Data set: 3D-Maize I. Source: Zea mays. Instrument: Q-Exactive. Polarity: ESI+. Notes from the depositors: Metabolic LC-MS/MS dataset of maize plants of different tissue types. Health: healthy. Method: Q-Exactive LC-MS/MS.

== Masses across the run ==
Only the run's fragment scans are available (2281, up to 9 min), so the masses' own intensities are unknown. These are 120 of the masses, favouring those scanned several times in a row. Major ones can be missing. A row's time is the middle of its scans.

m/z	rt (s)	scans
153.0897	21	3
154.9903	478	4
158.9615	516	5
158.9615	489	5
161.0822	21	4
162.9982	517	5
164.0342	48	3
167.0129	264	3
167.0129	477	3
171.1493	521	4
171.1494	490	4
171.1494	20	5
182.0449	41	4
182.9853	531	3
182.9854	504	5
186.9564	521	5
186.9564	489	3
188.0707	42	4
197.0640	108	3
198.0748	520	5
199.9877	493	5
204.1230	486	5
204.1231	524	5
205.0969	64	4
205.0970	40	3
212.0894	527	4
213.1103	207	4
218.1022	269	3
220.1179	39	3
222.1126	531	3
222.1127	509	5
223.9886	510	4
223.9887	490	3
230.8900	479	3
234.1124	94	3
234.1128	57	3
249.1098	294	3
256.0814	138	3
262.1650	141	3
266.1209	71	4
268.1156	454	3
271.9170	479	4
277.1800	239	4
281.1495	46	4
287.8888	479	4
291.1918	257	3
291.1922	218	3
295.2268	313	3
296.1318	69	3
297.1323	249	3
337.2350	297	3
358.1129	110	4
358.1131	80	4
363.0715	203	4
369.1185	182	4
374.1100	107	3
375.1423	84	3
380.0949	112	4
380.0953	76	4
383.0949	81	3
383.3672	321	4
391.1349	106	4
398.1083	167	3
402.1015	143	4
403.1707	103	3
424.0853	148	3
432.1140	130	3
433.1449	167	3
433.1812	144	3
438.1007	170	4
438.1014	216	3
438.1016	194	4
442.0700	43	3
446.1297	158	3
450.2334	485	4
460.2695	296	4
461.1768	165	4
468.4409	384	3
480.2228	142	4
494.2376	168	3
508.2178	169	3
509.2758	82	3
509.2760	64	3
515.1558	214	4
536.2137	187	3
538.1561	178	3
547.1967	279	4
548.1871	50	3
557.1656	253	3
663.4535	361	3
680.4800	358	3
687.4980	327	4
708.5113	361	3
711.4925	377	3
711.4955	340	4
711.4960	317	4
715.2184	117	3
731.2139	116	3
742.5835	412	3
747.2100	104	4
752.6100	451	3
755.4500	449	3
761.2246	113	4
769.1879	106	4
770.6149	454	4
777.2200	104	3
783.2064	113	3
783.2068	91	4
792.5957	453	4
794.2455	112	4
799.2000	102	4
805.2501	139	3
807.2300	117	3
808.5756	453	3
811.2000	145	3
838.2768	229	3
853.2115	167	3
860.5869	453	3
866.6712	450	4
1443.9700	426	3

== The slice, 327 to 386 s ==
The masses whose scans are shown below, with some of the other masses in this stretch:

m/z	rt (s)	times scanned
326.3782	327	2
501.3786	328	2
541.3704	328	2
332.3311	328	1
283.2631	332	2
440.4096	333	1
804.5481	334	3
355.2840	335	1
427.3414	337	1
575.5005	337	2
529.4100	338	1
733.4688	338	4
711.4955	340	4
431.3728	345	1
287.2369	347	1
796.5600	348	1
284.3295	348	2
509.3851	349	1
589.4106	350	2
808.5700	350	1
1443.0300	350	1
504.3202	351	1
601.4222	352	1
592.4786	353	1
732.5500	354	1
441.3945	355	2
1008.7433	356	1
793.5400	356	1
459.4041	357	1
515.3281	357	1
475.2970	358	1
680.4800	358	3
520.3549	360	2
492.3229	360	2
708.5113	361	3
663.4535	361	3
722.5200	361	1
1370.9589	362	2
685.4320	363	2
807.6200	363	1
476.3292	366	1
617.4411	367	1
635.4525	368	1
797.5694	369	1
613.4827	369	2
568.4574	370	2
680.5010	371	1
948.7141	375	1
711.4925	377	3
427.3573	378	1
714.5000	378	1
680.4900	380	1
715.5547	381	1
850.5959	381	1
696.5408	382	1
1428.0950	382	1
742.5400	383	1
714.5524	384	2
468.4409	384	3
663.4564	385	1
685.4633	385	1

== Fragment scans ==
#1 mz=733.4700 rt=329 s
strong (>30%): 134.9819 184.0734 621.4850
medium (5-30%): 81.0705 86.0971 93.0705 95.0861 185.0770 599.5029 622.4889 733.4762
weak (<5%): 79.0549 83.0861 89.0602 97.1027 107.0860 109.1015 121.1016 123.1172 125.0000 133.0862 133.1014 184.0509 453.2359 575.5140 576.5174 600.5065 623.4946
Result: Low-mass fragments fit 95.0861 C7H11+, 93.0705 C7H9+, 86.0971 C5H12N+, 81.0705 C6H9+.

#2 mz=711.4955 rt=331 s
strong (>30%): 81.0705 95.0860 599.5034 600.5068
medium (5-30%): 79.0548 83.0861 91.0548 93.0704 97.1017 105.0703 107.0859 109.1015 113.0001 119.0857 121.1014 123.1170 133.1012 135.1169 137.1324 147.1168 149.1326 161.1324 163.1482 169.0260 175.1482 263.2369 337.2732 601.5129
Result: Ion C40H72O8P+, likely [M+H]+ of C40H71O8P; structure open. (p = 0.90). Likely class: Glycerophospholipids.
Peak assignments:
- 79.0548 C6H7+
- 81.0705 C6H9+
- 83.0861 C6H11+
- 91.0548 C7H7+
- 93.0704 C7H9+
- 95.0860 C7H11+
- 97.1017 C7H13+
- 105.0703 C8H9+
- 107.0859 C8H11+
- 109.1015 C8H13+
- 113.0001 CH6O4P+
- 119.0857 C9H11+
- 121.1014 C9H13+
- 123.1170 C9H15+
- 133.1012 C10H13+
- 135.1169 C10H15+
- 137.1324 C10H17+
- 147.1168 C11H15+
- 149.1326 C11H17+
- 161.1324 C12H17+
- 163.1482 C12H19+
- 169.0260 C4H10O5P+
- 175.1482 C13H19+
- 263.2369 C18H31O+
- 337.2732 C21H37O3+
- 599.5034 C39H67O4+

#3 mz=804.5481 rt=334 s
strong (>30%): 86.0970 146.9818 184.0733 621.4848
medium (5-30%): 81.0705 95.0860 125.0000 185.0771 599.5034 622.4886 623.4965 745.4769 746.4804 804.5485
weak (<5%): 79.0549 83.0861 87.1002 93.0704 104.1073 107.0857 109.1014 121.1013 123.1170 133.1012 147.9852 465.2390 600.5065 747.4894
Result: Tentative composition C44H80NNaO8P+. (p = 0.88). Likely class: Glycerophospholipids.
Peak assignments:
- 81.0705 C6H9+
- 86.0970 C5H12N+
- 95.0860 C7H11+
- 109.1014 C8H13+
- 146.9818 C2H5NaO4P+
- 745.4769 C41H71NaO8P+ (C3H9N lost)
- 804.5485 precursor

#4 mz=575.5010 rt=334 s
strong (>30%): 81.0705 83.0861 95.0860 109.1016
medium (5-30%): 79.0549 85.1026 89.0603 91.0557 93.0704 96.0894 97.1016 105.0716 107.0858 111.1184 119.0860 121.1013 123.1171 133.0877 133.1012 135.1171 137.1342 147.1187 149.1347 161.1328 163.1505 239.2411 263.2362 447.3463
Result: Low-mass fragments fit 161.1328 C12H17+, 135.1171 C10H15+, 133.1012 C10H13+, 123.1171 C9H15+, 121.1013 C9H13+, 119.0860 C9H11+, 109.1016 C8H13+, 107.0858 C8H11+, 97.1016 C7H13+, 95.0860 C7H11+, 93.0704 C7H9+, 89.0603 C4H9O2+, 83.0861 C6H11+, 81.0705 C6H9+, 79.0549 C6H7+. Ranked ion formulas (unconfirmed): C37H67O4+, score 0.19.

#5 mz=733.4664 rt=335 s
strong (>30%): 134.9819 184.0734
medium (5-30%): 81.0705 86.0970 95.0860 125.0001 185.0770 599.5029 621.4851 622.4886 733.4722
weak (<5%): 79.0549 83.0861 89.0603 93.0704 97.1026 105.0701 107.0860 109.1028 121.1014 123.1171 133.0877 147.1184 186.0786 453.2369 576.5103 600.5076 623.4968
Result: Low-mass fragments fit 95.0860 C7H11+, 86.0970 C5H12N+, 81.0705 C6H9+.

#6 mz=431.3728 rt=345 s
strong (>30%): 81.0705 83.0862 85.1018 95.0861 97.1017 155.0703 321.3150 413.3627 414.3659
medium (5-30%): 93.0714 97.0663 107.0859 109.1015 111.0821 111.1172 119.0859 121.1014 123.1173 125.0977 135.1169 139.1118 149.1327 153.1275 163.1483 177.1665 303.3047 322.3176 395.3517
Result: Ion C25H51O5+, likely [M+H]+ of C25H50O5; structure open. (p = 0.94). Likely class: Fatty Acyls.
Peak assignments:
- 81.0705 C6H9+
- 83.0862 C6H11+
- 85.1018 C6H13+
- 95.0861 C7H11+
- 97.1017 C7H13+
- 107.0859 C8H11+
- 109.1015 C8H13+
- 111.1172 C8H15+
- 119.0859 C9H11+
- 121.1014 C9H13+
- 123.1173 C9H15+
- 135.1169 C10H15+
- 139.1118 C9H15O+
- 149.1327 C11H17+
- 153.1275 C10H17O+
- 155.0703 C8H11O3+
- 163.1483 C12H19+
- 303.3047 C22H39+
- 321.3150 C22H41O+
- 395.3517 C25H47O3+ (2 H2O lost)
- 413.3627 C25H49O4+ (H2O lost)

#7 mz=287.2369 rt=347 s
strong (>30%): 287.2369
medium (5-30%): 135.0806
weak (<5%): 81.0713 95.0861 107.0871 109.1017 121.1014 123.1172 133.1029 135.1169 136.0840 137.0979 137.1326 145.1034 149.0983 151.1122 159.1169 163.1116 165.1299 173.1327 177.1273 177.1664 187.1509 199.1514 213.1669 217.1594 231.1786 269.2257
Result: Composition C20H31O+; not identified further. (p = 1.00).
Peak assignments:
- 95.0861 C7H11+
- 109.1017 C8H13+
- 121.1014 C9H13+
- 123.1172 C9H15+
- 135.0806 C9H11O+
- 135.1169 C10H15+
- 137.1326 C10H17+
- 151.1122 C10H15O+
- 159.1169 C12H15+
- 163.1116 C11H15O+
- 173.1327 C13H17+
- 177.1273 C12H17O+
- 217.1594 C15H21O+ (C5H10 lost)
- 287.2369 precursor

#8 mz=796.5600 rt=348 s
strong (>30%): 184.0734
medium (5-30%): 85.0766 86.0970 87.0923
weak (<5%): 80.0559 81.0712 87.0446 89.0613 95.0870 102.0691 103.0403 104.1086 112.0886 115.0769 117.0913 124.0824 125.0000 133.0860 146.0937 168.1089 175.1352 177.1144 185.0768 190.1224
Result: Low-mass fragments fit 87.0923 C4H11N2+, 86.0970 C5H12N+, 85.0766 C4H9N2+.

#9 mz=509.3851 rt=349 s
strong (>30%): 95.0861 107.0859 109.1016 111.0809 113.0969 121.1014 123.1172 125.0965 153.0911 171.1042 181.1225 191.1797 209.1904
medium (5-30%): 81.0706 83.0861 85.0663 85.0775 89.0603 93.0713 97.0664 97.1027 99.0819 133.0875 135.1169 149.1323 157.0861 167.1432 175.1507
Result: Composition C30H53O6+; not identified further. (p = 1.00).
Peak assignments:
- 81.0706 C6H9+
- 83.0861 C6H11+
- 95.0861 C7H11+
- 107.0859 C8H11+
- 109.1016 C8H13+
- 111.0809 C7H11O+
- 113.0969 C7H13O+
- 121.1014 C9H13+
- 123.1172 C9H15+
- 125.0965 C8H13O+
- 135.1169 C10H15+
- 149.1323 C11H17+
- 153.0911 C9H13O2+
- 157.0861 C8H13O3+
- 167.1432 C11H19O+
- 181.1225 C11H17O2+
- 191.1797 C14H23+
- 209.1904 C14H25O+

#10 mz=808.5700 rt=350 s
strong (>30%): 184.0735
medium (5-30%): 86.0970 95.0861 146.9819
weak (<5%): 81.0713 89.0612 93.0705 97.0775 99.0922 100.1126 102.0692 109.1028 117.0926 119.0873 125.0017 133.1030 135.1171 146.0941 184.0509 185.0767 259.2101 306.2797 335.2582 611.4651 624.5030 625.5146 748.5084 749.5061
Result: Tentative composition C42H83NO11P+. (p = 0.53).
Structure candidates for C42H82NO11P [M+H]+, most likely first:
- CCCCCCCCCCCCCCCC(=O)OCC(COP(=O)([O-])OCC[N+](C)(C)C)OC(=O)CCCCCCCC1OOC(CCCCCCCC)O1 12%
- none of these 88%
Peak assignments:
- 86.0970 C5H12N+
- 95.0861 C7H11+
- 184.0735 C5H15NO4P+
- 335.2582 C21H35O3+

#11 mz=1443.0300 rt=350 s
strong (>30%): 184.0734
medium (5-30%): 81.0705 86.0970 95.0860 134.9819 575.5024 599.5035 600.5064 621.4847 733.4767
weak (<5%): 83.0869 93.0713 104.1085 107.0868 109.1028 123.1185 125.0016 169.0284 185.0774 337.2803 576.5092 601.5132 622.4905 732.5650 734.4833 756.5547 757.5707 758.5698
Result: Low-mass fragments fit 95.0860 C7H11+, 86.0970 C5H12N+, 81.0705 C6H9+.

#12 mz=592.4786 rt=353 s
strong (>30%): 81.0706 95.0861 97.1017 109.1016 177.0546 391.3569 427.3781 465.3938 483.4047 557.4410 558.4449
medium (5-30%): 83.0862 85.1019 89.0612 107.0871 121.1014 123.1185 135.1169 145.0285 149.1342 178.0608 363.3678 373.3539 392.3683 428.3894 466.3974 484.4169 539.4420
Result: Tentatively bis[(2S)-2,3-dihydroxypropyl] hexacosanedioate, O=C(CCCCCCCCCCCCCCCCCCCCCCCCC(=O)OCC(O)CO)OCC(O)CO or a related isomer (C32H62O8, [M+NH4]+). (p = 0.52). Likely class: Glycerolipids.
Structure candidates for C32H62O8 [M+NH4]+, most likely first:
- bis[(2S)-2,3-dihydroxypropyl] hexacosanedioate, O=C(CCCCCCCCCCCCCCCCCCCCCCCCC(=O)OCC(O)CO)OCC(O)CO 35%
- none of these 65%
Peak assignments:
- 81.0706 C6H9+
- 83.0862 C6H11+
- 85.1019 C6H13+
- 95.0861 C7H11+
- 97.1017 C7H13+
- 109.1016 C8H13+
- 121.1014 C9H13+
- 135.1169 C10H15+
- 145.0285 C9H5O2+
- 177.0546 C10H9O3+
- 427.3781 C26H51O4+
- 428.3894 C29H50NO+
- 465.3938 C29H53O4+
- 483.4047 C29H55O5+
- 557.4410 C32H61O7+ (H2O + NH3 lost)

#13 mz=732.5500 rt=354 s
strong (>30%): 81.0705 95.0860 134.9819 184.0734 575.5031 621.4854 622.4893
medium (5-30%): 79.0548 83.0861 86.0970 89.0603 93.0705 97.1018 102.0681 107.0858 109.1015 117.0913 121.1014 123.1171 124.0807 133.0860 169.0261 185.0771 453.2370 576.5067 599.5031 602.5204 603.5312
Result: PC 32:1, C40H78NO8P, [M+H]+; phosphatidylcholine by its class-specific fragments.
Peak assignments:
- 79.0548 C6H7+
- 81.0705 C6H9+
- 83.0861 C6H11+
- 86.0970 C5H12N+
- 93.0705 C7H9+
- 95.0860 C7H11+
- 97.1018 C7H13+
- 107.0858 C8H11+
- 109.1015 C8H13+
- 117.0913 C6H13O2+
- 121.1014 C9H13+
- 123.1171 C9H15+
- 169.0261 C4H10O5P+
- 184.0734 C5H15NO4P+
- 575.5031 C37H67O4+
- 599.5031 C39H67O4+
- 621.4854 C34H70O7P+

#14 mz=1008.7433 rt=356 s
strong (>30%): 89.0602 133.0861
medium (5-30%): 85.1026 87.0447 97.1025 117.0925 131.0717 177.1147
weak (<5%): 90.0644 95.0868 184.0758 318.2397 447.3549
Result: Tentatively CCCCCCCCCCCCCCCCOCCOCCOCCOCCOCCOCCOCCOCCOCCOCCOCCOCCOCCOCCOCCOCCOCCO or a related isomer (C50H102O18, [M+NH4]+). (p = 0.55).
Peak assignments:
- 87.0447 C4H7O2+
- 89.0602 C4H9O2+
- 133.0861 C6H13O3+
- 177.1147 C11H15NO+•

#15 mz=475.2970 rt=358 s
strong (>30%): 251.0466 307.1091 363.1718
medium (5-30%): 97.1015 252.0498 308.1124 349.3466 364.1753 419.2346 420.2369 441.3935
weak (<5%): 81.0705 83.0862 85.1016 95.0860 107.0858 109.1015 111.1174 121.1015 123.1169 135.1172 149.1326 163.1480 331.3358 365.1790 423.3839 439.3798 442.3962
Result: Ion C28H44O4P+, likely [M+H]+ of C28H43O4P; structure open. (p = 0.88). Likely class: Organic phosphoric acids and derivatives.
Peak assignments:
- 83.0862 C6H11+
- 85.1016 C6H13+
- 95.0860 C7H11+
- 97.1015 C7H13+
- 251.0466 C12H12O4P+
- 307.1091 C16H20O4P+
- 363.1718 C20H28O4P+
- 419.2346 C24H36O4P+ (C4H8 lost)

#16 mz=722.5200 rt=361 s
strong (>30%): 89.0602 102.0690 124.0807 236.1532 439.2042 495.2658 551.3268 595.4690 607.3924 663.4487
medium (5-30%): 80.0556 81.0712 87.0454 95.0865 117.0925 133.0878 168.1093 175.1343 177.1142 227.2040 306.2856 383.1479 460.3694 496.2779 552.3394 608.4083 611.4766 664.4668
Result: Mass differences fit C3H9N to 663.4487. Low-mass fragments fit 95.0865 C7H11+, 89.0602 C4H9O2+. Commonly read as 89.0602 (polyethylene glycol unit), though other structures fit.

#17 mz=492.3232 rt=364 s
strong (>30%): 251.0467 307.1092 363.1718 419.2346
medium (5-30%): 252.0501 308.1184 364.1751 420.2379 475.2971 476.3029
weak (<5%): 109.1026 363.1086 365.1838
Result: Elutes with scan 15, and the two masses fit one molecule, C28H43O4P, as [M+H]+ there and [M+NH4]+ here. [M+NH4]+ of C28H43O4P; best candidate, uncertain: bis(2,4-ditert-butylphenyl) hydrogen phosphate, CC(C)(C)c1ccc(OP(=O)(O)Oc2ccc(C(C)(C)C)cc2C(C)(C)C)c(C(C)(C)C)c1. (p = 0.64). Likely class: Organic phosphoric acids and derivatives.
Structure candidates for C28H43O4P [M+NH4]+, most likely first:
- bis(2,4-ditert-butylphenyl) hydrogen phosphate, CC(C)(C)c1ccc(OP(=O)(O)Oc2ccc(C(C)(C)C)cc2C(C)(C)C)c(C(C)(C)C)c1 64%
- bis(2,6-ditert-butylphenyl) hydrogen phosphate, CC(C)(C)c1cccc(C(C)(C)C)c1OP(=O)(O)Oc1c(C(C)(C)C)cccc1C(C)(C)C 4%
- bis(3,5-ditert-butylphenyl) hydrogen phosphate, CC(C)(C)c1cc(OP(=O)(O)Oc2cc(C(C)(C)C)cc(C(C)(C)C)c2)cc(C(C)(C)C)c1 3%
- none of these 29%
Peak assignments:
- 251.0467 C12H12O4P+
- 307.1092 C16H20O4P+
- 308.1184 C16H21O4P+•
- 363.1718 C20H28O4P+
- 419.2346 C24H36O4P+ (C4H11N lost)
- 475.2971 C28H44O4P+ (NH3 lost)

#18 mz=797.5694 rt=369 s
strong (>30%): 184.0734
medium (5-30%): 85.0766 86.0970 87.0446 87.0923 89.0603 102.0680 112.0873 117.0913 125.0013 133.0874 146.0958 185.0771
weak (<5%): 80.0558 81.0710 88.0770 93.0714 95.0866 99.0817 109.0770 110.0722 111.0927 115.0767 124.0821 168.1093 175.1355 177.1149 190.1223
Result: Low-mass fragments fit 117.0913 C6H13O2+, 112.0873 C5H10N3+, 89.0603 C4H9O2+, 87.0923 C4H11N2+, 87.0446 C4H7O2+, 86.0970 C5H12N+, 85.0766 C4H9N2+.

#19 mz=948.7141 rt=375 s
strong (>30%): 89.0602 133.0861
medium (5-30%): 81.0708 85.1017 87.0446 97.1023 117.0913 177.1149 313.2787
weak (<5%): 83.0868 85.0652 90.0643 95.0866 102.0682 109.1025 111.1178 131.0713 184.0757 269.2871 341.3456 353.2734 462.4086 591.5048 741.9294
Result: Ion C48H102NO16+, likely [M+NH4]+ of C48H98O16; structure open. (p = 0.88).
Structure candidates for C48H98O16 [M+NH4]+, most likely first:
- CCCCCCCCCCCCCCCCCCOCCOCCOCCOCCOCCOCCOCCOCCOCCOCCOCCOCCOCCOCCOCCO 48%
- none of these 52%
Peak assignments:
- 81.0708 C6H9+
- 85.1017 C6H13+
- 87.0446 C4H7O2+
- 89.0602 C4H9O2+
- 97.1023 C7H13+
- 117.0913 C6H13O2+
- 133.0861 C6H13O3+
- 177.1149 C11H15NO+•
- 313.2787 C22H35N+•

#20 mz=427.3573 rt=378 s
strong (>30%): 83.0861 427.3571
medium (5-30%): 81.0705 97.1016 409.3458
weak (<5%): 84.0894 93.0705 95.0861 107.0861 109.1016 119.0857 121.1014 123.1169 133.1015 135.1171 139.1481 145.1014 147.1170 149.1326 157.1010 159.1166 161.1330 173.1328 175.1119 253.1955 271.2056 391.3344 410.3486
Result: Composition C29H47O2+; not identified further. (p = 1.00). Likely class: Steroids and steroid derivatives.
Peak assignments:
- 81.0705 C6H9+
- 83.0861 C6H11+
- 95.0861 C7H11+
- 97.1016 C7H13+
- 107.0861 C8H11+
- 109.1016 C8H13+
- 159.1166 C12H15+
- 175.1119 C12H15O+
- 253.1955 C19H25+
- 271.2056 C19H27O+
- 409.3458 C29H45O+ (H2O lost)
- 427.3571 precursor

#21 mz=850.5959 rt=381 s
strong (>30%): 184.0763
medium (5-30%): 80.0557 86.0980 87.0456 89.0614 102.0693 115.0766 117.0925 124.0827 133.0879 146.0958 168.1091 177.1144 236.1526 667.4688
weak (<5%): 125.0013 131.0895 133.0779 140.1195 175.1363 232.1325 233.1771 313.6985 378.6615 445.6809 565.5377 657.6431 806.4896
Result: Likely the lipid PC 40:6;O (C48H84NO9P, [M+H]+).

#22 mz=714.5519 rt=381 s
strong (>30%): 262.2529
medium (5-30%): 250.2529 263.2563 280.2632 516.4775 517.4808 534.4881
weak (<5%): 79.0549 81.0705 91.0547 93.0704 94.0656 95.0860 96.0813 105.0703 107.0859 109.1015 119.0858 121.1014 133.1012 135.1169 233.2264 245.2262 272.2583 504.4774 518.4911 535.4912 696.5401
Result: Tentatively the lipid HexCer 34:2;O3 (C40H75NO9, [M+H]+). (p = 0.52).
Peak assignments:
- 94.0656 C6H8N+
- 121.1014 C9H13+
- 245.2262 C18H29+
- 250.2529 C17H32N+
- 262.2529 C18H32N+
- 272.2583 C16H34NO2+
- 280.2632 C18H34NO+
- 516.4775 C34H62NO2+
- 534.4881 C34H64NO3+

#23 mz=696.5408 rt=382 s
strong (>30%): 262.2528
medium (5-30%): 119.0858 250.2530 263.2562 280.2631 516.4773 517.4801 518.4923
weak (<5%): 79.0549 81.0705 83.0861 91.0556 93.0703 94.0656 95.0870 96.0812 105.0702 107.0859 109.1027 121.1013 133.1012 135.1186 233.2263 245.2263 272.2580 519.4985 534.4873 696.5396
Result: Appears at about the same time as scan 22, and together they fit one molecule, C40H75NO9, as [M+H]+ there and [M+H-H2O]+ here. So this ion is probably C40H74NO8+.
Peak assignments:
- 81.0705 C6H9+
- 94.0656 C6H8N+
- 119.0858 C9H11+
- 121.1013 C9H13+
- 250.2530 C17H32N+
- 262.2528 C18H32N+
- 280.2631 C18H34NO+
- 516.4773 C34H62NO2+
- 518.4923 C34H64NO2+
- 696.5396 precursor

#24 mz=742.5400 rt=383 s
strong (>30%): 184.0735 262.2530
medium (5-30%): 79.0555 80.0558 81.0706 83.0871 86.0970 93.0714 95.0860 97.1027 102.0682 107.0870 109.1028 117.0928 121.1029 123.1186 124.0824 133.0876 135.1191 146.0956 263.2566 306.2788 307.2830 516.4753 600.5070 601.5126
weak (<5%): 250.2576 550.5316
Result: Tentative composition C41H77NO8P+. (p = 0.85). Likely class: Glycerophospholipids.
Peak assignments:
- 81.0706 C6H9+
- 86.0970 C5H12N+
- 95.0860 C7H11+
- 184.0735 C5H15NO4P+
- 262.2530 C18H32N+
- 306.2788 C20H36NO+

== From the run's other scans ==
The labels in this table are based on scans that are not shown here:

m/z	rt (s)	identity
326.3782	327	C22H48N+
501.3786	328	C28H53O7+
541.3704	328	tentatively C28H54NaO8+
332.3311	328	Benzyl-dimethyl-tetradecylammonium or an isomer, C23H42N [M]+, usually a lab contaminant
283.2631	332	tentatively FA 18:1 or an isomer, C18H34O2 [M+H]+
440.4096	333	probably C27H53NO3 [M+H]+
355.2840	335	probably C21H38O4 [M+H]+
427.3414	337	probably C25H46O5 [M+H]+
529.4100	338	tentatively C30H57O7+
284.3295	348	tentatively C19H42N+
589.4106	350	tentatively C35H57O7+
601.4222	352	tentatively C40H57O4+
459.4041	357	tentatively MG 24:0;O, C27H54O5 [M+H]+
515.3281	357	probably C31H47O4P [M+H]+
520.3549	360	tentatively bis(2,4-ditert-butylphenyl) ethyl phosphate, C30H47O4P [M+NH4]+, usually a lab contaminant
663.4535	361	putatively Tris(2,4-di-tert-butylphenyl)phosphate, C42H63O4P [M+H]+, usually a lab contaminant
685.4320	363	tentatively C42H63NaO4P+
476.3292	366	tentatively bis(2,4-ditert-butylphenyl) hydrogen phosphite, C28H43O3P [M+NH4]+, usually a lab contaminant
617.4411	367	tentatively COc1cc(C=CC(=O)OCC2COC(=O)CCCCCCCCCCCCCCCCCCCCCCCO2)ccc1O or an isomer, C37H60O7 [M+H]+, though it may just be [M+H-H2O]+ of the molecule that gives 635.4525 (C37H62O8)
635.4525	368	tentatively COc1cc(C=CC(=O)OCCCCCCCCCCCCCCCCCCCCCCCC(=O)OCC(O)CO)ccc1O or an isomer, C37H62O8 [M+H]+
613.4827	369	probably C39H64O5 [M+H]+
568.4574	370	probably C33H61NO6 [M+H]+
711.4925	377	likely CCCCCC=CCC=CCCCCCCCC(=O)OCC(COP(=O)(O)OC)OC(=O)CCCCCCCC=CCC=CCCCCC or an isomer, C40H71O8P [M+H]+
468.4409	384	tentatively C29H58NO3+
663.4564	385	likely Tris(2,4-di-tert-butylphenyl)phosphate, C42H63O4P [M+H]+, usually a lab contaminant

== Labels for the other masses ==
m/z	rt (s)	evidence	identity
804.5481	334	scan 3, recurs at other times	tentatively C44H80NNaO8P+ (perhaps background, or a peak's tail)
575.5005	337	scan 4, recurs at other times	no label (perhaps background, or a peak's tail)
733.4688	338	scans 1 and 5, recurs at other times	no label (perhaps background, or a peak's tail)
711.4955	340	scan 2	probably C40H71O8P [M+H]+
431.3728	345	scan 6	probably C25H50O5 [M+H]+
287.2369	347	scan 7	C20H31O+
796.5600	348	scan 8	no label
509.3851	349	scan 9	C30H53O6+
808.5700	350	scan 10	tentatively C42H83NO11P+
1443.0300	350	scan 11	no label
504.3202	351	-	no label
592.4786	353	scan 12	tentatively bis[(2S)-2,3-dihydroxypropyl] hexacosanedioate or an isomer, C32H62O8 [M+NH4]+
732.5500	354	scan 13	PC 32:1, C40H78NO8P [M+H]+
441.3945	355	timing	probably [M+H-H2O]+ of the molecule that gives 459.4041 (tentatively MG 24:0;O)
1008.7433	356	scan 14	tentatively CCCCCCCCCCCCCCCCOCCOCCOCCOCCOCCOCCOCCOCCOCCOCCOCCOCCOCCOCCOCCOCCOCCO or an isomer, C50H102O18 [M+NH4]+, usually a lab contaminant
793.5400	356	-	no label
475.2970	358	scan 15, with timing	probably [M+H]+ of the molecule that gives 492.3229 (C28H43O4P), usually a lab contaminant
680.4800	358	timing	probably [M+NH4]+ of the molecule that gives 663.4535 (putatively Tris(2,4-di-tert-butylphenyl)phosphate), usually a lab contaminant
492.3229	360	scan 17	tentatively bis(2,4-ditert-butylphenyl) hydrogen phosphate, C28H43O4P [M+NH4]+, usually a lab contaminant
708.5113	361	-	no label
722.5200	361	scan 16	no label
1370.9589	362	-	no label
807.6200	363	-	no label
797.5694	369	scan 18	no label
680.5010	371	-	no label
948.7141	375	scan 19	probably C48H98O16 [M+NH4]+
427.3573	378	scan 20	C29H47O2+
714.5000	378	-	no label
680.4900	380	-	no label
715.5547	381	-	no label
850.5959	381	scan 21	likely PC 40:6;O, C48H84NO9P [M+H]+
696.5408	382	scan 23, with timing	probably [M+H-H2O]+ of the molecule that gives 714.5524 (tentatively HexCer 34:2;O3)
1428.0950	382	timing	probably [2M+H]+ of the molecule that gives 714.5524 (tentatively HexCer 34:2;O3)
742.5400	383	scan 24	tentatively C41H77NO8P+
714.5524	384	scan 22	tentatively HexCer 34:2;O3, C40H75NO9 [M+H]+
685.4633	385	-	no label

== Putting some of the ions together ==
- At 357 s, 2 masses probably come from one molecule, tentatively MG 24:0;O (C27H54O5): 459.4041 [M+H]+ and 441.3945 [M+H-H2O]+.
- At 360 s, 2 masses probably come from one molecule, tentatively bis(2,4-ditert-butylphenyl) hydrogen phosphate (C28H43O4P), usually a lab contaminant: 492.3229 [M+NH4]+ and 475.2970 [M+H]+.
- At 361 s, 2 masses probably come from one molecule, putatively Tris(2,4-di-tert-butylphenyl)phosphate (C42H63O4P), usually a lab contaminant: 663.4535 [M+H]+ and 680.4800 [M+NH4]+.
- At 384 s, 3 masses probably come from one molecule, tentatively HexCer 34:2;O3 (C40H75NO9): 714.5524 [M+H]+, 696.5408 [M+H-H2O]+ and 1428.0950 [2M+H]+.